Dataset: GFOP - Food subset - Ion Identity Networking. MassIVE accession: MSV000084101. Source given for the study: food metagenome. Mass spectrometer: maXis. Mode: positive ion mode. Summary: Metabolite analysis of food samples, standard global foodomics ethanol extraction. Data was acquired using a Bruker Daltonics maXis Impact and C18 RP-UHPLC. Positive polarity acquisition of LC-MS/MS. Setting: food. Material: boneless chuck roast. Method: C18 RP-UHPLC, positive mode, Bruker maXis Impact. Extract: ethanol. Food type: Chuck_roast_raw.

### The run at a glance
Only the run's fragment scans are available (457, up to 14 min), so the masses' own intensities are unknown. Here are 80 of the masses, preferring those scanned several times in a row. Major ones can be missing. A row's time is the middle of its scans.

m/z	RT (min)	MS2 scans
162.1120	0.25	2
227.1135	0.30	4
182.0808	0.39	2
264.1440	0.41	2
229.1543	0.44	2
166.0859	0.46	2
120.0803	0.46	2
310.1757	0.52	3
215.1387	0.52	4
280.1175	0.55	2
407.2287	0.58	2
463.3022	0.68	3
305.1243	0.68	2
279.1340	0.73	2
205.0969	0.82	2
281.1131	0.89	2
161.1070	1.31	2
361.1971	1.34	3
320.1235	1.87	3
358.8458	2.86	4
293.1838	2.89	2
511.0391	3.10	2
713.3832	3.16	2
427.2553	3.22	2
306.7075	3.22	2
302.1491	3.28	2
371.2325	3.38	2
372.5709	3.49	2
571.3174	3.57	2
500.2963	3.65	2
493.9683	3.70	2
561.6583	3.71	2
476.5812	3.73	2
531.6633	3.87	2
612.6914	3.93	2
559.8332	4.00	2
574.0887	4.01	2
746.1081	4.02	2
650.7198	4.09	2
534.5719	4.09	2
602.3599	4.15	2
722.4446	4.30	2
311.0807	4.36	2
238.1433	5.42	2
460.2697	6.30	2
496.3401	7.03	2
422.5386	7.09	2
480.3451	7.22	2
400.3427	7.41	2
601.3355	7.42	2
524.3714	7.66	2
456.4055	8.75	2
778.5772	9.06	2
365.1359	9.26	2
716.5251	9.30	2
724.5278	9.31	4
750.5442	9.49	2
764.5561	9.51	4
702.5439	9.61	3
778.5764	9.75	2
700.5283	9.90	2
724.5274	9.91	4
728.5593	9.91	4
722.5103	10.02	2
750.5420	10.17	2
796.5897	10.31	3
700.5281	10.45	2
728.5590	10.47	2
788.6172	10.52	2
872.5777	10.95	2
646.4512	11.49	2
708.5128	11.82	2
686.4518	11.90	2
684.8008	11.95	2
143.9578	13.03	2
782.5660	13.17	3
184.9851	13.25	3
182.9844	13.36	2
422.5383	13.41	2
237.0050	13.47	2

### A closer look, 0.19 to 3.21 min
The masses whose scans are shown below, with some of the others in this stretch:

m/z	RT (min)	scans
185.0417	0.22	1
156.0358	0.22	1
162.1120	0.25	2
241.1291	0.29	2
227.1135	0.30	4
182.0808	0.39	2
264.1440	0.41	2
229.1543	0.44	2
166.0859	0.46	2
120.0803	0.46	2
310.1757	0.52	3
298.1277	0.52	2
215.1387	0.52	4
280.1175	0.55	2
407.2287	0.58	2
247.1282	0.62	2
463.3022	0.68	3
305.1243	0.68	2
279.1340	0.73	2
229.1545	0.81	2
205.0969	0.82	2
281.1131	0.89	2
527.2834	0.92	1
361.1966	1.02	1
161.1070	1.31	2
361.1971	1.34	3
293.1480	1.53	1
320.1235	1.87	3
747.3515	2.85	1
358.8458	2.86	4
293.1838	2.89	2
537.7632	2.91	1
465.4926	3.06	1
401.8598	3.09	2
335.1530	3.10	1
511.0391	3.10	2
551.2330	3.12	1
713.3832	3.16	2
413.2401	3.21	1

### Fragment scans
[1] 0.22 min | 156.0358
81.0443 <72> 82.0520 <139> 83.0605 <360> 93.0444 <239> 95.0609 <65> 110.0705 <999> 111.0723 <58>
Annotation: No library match. No confident formula. Fragments with one fitting formula: 95.0609 C5H7N2+, 83.0605 C4H7N2+, 81.0443 C4H5N2+.

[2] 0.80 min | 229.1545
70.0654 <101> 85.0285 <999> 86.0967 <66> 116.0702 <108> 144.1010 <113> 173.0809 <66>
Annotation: Composition C11H21N2O3+; not identified further. A better scan would help confirm this.
Annotated peaks:
144.1010 = C7H14NO2+
116.0702 = C5H10NO2+
86.0967 = C5H12N+
85.0285 = C4H5O2+
70.0654 = C4H8N+

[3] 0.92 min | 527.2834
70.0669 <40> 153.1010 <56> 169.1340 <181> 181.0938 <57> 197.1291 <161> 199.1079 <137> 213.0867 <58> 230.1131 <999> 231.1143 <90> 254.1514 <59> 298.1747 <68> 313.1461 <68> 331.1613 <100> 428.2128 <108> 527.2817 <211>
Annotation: Ion C23H39N6O8+, likely [M+H]+ of C23H38N6O8; structure open. Class: Peptidomimetics.
Annotated peaks:
527.2817 = C23H39N6O8+ (precursor)
428.2128 = C18H30N5O7+
331.1613 = C13H23N4O6+
313.1461 = C8H21N6O7+
298.1747 = C14H24N3O4+
230.1131 = C9H16N3O4+
199.1079 = C9H15N2O3+
197.1291 = C10H17N2O2+
169.1340 = C9H17N2O+
153.1010 = C8H13N2O+
Ranked candidates for C23H38N6O8 [M+H]+:
CC(C)C(N)C(=O)N1CCCC1C(=O)NC(C(=O)N1CCCC1C(=O)NC(CC(N)=O)C(=O)O)C(C)O (in silico), p=0.20
not listed, p=0.80

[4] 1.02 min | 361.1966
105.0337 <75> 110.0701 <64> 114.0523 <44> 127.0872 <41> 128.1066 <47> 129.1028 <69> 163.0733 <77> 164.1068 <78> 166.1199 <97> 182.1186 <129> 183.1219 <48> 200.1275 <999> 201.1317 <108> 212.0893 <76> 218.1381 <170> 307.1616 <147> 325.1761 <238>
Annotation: Composition C16H29N2O7+; not identified further.
Annotated peaks:
325.1761 = C16H25N2O5+
218.1381 = C10H20NO4+
200.1275 = C10H18NO3+
164.1068 = C10H14NO+
129.1028 = C6H13N2O+
128.1066 = C7H14NO+
127.0872 = C6H11N2O+
105.0337 = C7H5O+

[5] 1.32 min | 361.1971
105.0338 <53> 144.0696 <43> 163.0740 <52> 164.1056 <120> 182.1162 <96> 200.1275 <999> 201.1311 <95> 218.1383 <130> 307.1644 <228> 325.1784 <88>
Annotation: Composition C16H29N2O7+; not identified further.
Annotated peaks:
307.1644 = C16H23N2O4+
218.1383 = C10H20NO4+
200.1275 = C10H18NO3+
182.1162 = C10H16NO2+
164.1056 = C10H14NO+
163.0740 = C10H11O2+
105.0338 = C7H5O+

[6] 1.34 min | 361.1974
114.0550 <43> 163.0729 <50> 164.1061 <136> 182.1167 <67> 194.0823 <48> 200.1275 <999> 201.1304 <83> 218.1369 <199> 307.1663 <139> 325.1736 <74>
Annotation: Ion formula probably C16H29N2O7+.
Annotated peaks:
325.1736 = C16H25N2O5+
307.1663 = C16H23N2O4+
218.1369 = C10H20NO4+
200.1275 = C10H18NO3+
182.1167 = C10H16NO2+
164.1061 = C10H14NO+
114.0550 = C5H8NO2+

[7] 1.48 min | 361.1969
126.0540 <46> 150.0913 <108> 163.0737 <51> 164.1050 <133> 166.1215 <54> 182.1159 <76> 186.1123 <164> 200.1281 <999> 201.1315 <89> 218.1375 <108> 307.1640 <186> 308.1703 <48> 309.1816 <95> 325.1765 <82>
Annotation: Composition C16H29N2O7+; not identified further. Class: Carboxylic acids and derivatives.
Annotated peaks:
325.1765 = C16H25N2O5+
308.1703 = C13H26NO7+
307.1640 = C16H23N2O4+
218.1375 = C10H20NO4+
200.1281 = C10H18NO3+
186.1123 = C9H16NO3+
182.1159 = C10H16NO2+
166.1215 = C10H16NO+
163.0737 = C10H11O2+
150.0913 = C9H12NO+
126.0540 = C6H8NO2+

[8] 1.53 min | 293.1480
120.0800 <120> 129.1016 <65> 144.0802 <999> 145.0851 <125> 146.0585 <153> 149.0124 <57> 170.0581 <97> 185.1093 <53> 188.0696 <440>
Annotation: Ion formula probably C15H21N2O4+.
Annotated peaks:
188.0696 = C11H10NO2+
146.0585 = C9H8NO+
144.0802 = C10H10N+
129.1016 = C6H13N2O+
120.0800 = C8H10N+
Ranked candidates for C15H20N2O4 [M+H]+:
NCCc1cn(C2OC(CO)C(O)C2O)c2ccccc12 (in silico), p=0.15
not listed, p=0.85

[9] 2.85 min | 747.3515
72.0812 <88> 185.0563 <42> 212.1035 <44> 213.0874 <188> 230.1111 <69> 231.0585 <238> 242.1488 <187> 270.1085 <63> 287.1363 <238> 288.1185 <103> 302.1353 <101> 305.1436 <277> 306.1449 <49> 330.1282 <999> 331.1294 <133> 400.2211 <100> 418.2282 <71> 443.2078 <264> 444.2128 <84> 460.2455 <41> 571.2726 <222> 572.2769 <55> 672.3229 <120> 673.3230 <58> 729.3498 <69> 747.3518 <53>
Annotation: Ion C30H51N8O14+, likely [M+H]+ of C30H50N8O14; structure open.
Annotated peaks:
747.3518 = C30H51N8O14+ (precursor)
242.1488 = C11H20N3O3+
72.0812 = C4H10N+

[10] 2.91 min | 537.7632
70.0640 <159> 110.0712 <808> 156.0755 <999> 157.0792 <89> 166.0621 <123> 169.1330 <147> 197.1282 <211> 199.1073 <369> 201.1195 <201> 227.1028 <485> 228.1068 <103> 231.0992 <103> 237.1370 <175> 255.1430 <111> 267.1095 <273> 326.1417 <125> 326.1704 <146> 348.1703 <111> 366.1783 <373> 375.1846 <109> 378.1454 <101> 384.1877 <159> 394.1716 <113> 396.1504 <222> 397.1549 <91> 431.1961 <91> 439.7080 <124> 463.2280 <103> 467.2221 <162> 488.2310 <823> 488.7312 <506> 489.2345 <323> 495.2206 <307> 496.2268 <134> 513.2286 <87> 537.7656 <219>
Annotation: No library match. No confident formula. Fragments with one fitting formula: 70.0640 C4H8N+.

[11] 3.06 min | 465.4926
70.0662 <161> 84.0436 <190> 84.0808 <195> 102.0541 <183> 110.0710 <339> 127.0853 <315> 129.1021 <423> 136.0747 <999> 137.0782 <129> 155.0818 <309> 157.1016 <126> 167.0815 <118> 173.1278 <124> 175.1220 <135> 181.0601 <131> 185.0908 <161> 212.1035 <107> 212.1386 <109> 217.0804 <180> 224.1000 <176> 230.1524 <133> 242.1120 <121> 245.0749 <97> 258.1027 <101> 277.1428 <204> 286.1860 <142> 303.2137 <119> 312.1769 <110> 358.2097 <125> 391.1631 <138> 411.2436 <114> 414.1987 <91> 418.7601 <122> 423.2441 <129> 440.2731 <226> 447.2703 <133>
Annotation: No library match. No confident formula. Fragments with one fitting formula: 157.1016 C12H13+, 102.0541 C4H8NO2+, 84.0808 C5H10N+.

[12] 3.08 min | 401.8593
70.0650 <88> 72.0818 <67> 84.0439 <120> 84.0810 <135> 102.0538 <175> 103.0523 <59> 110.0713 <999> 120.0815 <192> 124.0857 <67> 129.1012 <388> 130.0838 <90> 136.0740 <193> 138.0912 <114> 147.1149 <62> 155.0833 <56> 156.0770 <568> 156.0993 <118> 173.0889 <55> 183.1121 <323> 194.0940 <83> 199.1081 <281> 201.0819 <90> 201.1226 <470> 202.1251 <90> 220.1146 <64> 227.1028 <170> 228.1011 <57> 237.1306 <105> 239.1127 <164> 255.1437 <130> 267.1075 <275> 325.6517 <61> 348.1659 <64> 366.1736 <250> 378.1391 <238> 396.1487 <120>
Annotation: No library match. No confident formula. Fragments with one fitting formula: 120.0815 C8H10N+, 102.0538 C4H8NO2+, 84.0810 C5H10N+, 84.0439 C4H6NO+, 72.0818 C4H10N+, 70.0650 C4H8N+.

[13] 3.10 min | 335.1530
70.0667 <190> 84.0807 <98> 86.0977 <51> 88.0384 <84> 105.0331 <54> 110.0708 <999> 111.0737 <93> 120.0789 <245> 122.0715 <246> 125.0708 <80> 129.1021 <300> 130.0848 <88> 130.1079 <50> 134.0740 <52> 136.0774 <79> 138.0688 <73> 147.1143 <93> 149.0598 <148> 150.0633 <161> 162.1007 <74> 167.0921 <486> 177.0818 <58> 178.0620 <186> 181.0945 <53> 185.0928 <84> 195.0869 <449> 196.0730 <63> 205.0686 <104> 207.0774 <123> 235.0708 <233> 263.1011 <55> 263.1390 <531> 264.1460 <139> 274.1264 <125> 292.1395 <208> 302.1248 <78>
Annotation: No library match. No confident formula. Fragments with one fitting formula: 88.0384 C3H6NO2+, 84.0807 C5H10N+.

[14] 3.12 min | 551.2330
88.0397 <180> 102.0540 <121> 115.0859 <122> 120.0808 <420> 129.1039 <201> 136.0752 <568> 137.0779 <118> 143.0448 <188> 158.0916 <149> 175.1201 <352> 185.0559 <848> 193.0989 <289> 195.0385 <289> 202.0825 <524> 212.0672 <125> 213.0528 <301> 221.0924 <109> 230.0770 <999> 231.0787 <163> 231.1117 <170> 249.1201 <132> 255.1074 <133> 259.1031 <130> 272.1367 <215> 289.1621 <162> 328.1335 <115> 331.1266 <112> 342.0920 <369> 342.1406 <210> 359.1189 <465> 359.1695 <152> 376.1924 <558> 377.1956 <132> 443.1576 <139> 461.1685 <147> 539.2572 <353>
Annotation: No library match. No confident formula. Fragments with one fitting formula: 120.0808 C8H10N+, 115.0859 C5H11N2O+, 102.0540 C4H8NO2+, 88.0397 C3H6NO2+.

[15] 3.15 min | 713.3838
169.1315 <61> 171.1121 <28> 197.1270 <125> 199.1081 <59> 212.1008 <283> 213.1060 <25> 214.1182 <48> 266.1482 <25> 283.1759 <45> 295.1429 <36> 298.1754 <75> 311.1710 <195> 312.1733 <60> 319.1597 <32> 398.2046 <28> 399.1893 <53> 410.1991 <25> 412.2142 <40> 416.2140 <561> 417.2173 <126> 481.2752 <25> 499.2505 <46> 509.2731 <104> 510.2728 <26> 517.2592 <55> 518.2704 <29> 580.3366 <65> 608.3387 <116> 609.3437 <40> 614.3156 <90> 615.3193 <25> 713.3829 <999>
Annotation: Ion C31H53N8O11+, likely [M+H]+ of C31H52N8O11; structure open. Class: Peptidomimetics.
Annotated peaks:
713.3829 = C31H53N8O11+ (precursor)
608.3387 = C28H46N7O8+
580.3366 = C28H46N5O8+
510.2728 = C20H40N5O10+
399.1893 = C22H27N2O5+
295.1429 = C18H19N2O2+
266.1482 = C13H20N3O3+
214.1182 = C9H16N3O3+
199.1081 = C9H15N2O3+
197.1270 = C10H17N2O2+
171.1121 = C8H15N2O2+
Ranked candidates for C31H52N8O11 [M+H]+:
CC(C)C(N)C(=O)N1CCCC1C(=O)NC(C(=O)N1CCCC1C(=O)NC(CC(N)=O)C(=O)NC(C(=O)NC(CO)C(=O)O)C(C)C)C(C)O (in silico), p=0.15
not listed, p=0.85

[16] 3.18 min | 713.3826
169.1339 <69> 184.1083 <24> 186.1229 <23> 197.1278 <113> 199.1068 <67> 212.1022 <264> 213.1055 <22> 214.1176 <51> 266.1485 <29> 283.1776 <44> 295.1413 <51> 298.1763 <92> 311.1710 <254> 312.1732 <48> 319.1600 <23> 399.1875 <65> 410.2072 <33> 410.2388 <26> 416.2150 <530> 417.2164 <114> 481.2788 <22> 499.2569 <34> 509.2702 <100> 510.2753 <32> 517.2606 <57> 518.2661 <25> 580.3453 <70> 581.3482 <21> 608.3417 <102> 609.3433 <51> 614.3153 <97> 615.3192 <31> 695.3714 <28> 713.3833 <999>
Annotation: Ion C31H53N8O11+, likely [M+H]+ of C31H52N8O11; structure open. Class: Peptidomimetics.
Annotated peaks:
713.3833 = C31H53N8O11+ (precursor)
695.3714 = C31H51N8O10+
608.3417 = C28H46N7O8+
266.1485 = C13H20N3O3+
214.1176 = C9H16N3O3+
212.1022 = C9H14N3O3+
199.1068 = C9H15N2O3+
197.1278 = C10H17N2O2+
186.1229 = C8H16N3O2+
184.1083 = C8H14N3O2+
169.1339 = C9H17N2O+
Ranked candidates for C31H52N8O11 [M+H]+:
CC(C)C(N)C(=O)N1CCCC1C(=O)NC(C(=O)N1CCCC1C(=O)NC(CC(N)=O)C(=O)NC(C(=O)NC(CO)C(=O)O)C(C)C)C(C)O (in silico), p=0.15
not listed, p=0.85

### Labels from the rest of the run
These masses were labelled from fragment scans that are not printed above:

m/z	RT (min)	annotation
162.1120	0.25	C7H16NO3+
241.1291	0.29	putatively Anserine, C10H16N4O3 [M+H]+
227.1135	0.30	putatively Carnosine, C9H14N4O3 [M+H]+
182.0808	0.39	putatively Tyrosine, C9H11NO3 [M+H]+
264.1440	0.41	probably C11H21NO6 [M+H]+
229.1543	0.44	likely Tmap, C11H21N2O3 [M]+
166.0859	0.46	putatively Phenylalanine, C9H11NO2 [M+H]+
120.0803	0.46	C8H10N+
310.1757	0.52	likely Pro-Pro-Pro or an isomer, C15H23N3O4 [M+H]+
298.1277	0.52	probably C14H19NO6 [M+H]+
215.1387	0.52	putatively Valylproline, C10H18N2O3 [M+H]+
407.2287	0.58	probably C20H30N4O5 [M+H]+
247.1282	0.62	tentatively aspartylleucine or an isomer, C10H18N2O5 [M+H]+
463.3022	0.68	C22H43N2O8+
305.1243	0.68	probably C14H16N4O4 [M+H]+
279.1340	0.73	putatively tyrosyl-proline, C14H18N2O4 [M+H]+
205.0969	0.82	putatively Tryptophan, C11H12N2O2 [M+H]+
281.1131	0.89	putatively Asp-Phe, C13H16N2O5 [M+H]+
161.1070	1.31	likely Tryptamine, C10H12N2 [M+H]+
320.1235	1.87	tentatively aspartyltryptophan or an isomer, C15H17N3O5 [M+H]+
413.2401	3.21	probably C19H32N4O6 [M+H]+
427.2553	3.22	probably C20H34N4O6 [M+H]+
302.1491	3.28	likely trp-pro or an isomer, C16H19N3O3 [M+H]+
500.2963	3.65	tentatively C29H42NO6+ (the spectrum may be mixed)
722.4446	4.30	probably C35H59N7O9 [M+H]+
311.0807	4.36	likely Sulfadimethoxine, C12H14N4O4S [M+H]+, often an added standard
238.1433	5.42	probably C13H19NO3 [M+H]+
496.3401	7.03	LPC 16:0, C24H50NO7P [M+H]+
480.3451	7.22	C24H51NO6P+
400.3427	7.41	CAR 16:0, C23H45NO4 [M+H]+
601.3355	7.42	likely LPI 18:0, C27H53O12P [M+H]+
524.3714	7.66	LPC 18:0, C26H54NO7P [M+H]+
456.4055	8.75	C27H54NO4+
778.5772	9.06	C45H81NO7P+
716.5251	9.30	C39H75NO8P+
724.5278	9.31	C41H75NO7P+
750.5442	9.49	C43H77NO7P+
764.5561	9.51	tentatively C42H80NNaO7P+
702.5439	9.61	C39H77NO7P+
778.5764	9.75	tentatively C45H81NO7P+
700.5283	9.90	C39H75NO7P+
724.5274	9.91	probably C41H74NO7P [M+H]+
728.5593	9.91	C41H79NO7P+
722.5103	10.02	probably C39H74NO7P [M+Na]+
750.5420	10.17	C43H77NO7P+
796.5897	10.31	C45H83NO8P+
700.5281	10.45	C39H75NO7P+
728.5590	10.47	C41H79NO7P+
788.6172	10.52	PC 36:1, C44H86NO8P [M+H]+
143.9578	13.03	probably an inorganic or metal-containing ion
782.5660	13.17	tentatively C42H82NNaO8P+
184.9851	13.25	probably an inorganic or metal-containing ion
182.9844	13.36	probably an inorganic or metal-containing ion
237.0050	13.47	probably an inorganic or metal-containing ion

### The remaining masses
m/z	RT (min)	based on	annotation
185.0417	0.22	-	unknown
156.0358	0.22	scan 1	unknown
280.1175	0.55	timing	probably [M+H-H2O]+ of the molecule that gives 298.1277 (C14H19NO6)
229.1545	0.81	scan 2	probably C11H21N2O3+
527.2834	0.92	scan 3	probably C23H38N6O8 [M+H]+
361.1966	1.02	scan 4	C16H29N2O7+
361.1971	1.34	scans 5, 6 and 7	C16H29N2O7+
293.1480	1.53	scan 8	tentatively C15H21N2O4+
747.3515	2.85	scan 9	probably C30H50N8O14 [M+H]+
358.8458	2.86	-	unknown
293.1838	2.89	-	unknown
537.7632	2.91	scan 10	unknown
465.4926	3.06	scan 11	unknown
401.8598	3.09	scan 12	unknown
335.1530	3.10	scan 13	unknown
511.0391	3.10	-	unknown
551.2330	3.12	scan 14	unknown
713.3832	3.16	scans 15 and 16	probably C31H52N8O11 [M+H]+
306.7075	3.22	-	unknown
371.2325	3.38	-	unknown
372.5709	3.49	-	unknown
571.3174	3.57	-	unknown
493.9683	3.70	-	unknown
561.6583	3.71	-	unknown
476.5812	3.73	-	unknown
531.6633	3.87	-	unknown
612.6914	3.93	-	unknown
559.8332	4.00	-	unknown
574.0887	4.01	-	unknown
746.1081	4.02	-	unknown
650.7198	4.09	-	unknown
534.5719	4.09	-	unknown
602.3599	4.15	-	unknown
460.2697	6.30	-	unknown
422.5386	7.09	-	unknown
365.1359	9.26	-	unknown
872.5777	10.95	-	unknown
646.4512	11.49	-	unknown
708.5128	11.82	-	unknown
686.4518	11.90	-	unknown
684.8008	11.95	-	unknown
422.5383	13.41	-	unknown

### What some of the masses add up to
- At 0.52 min, 2 masses probably come from one molecule, C14H19NO6: 298.1277 [M+H]+ and 280.1175 [M+H-H2O]+.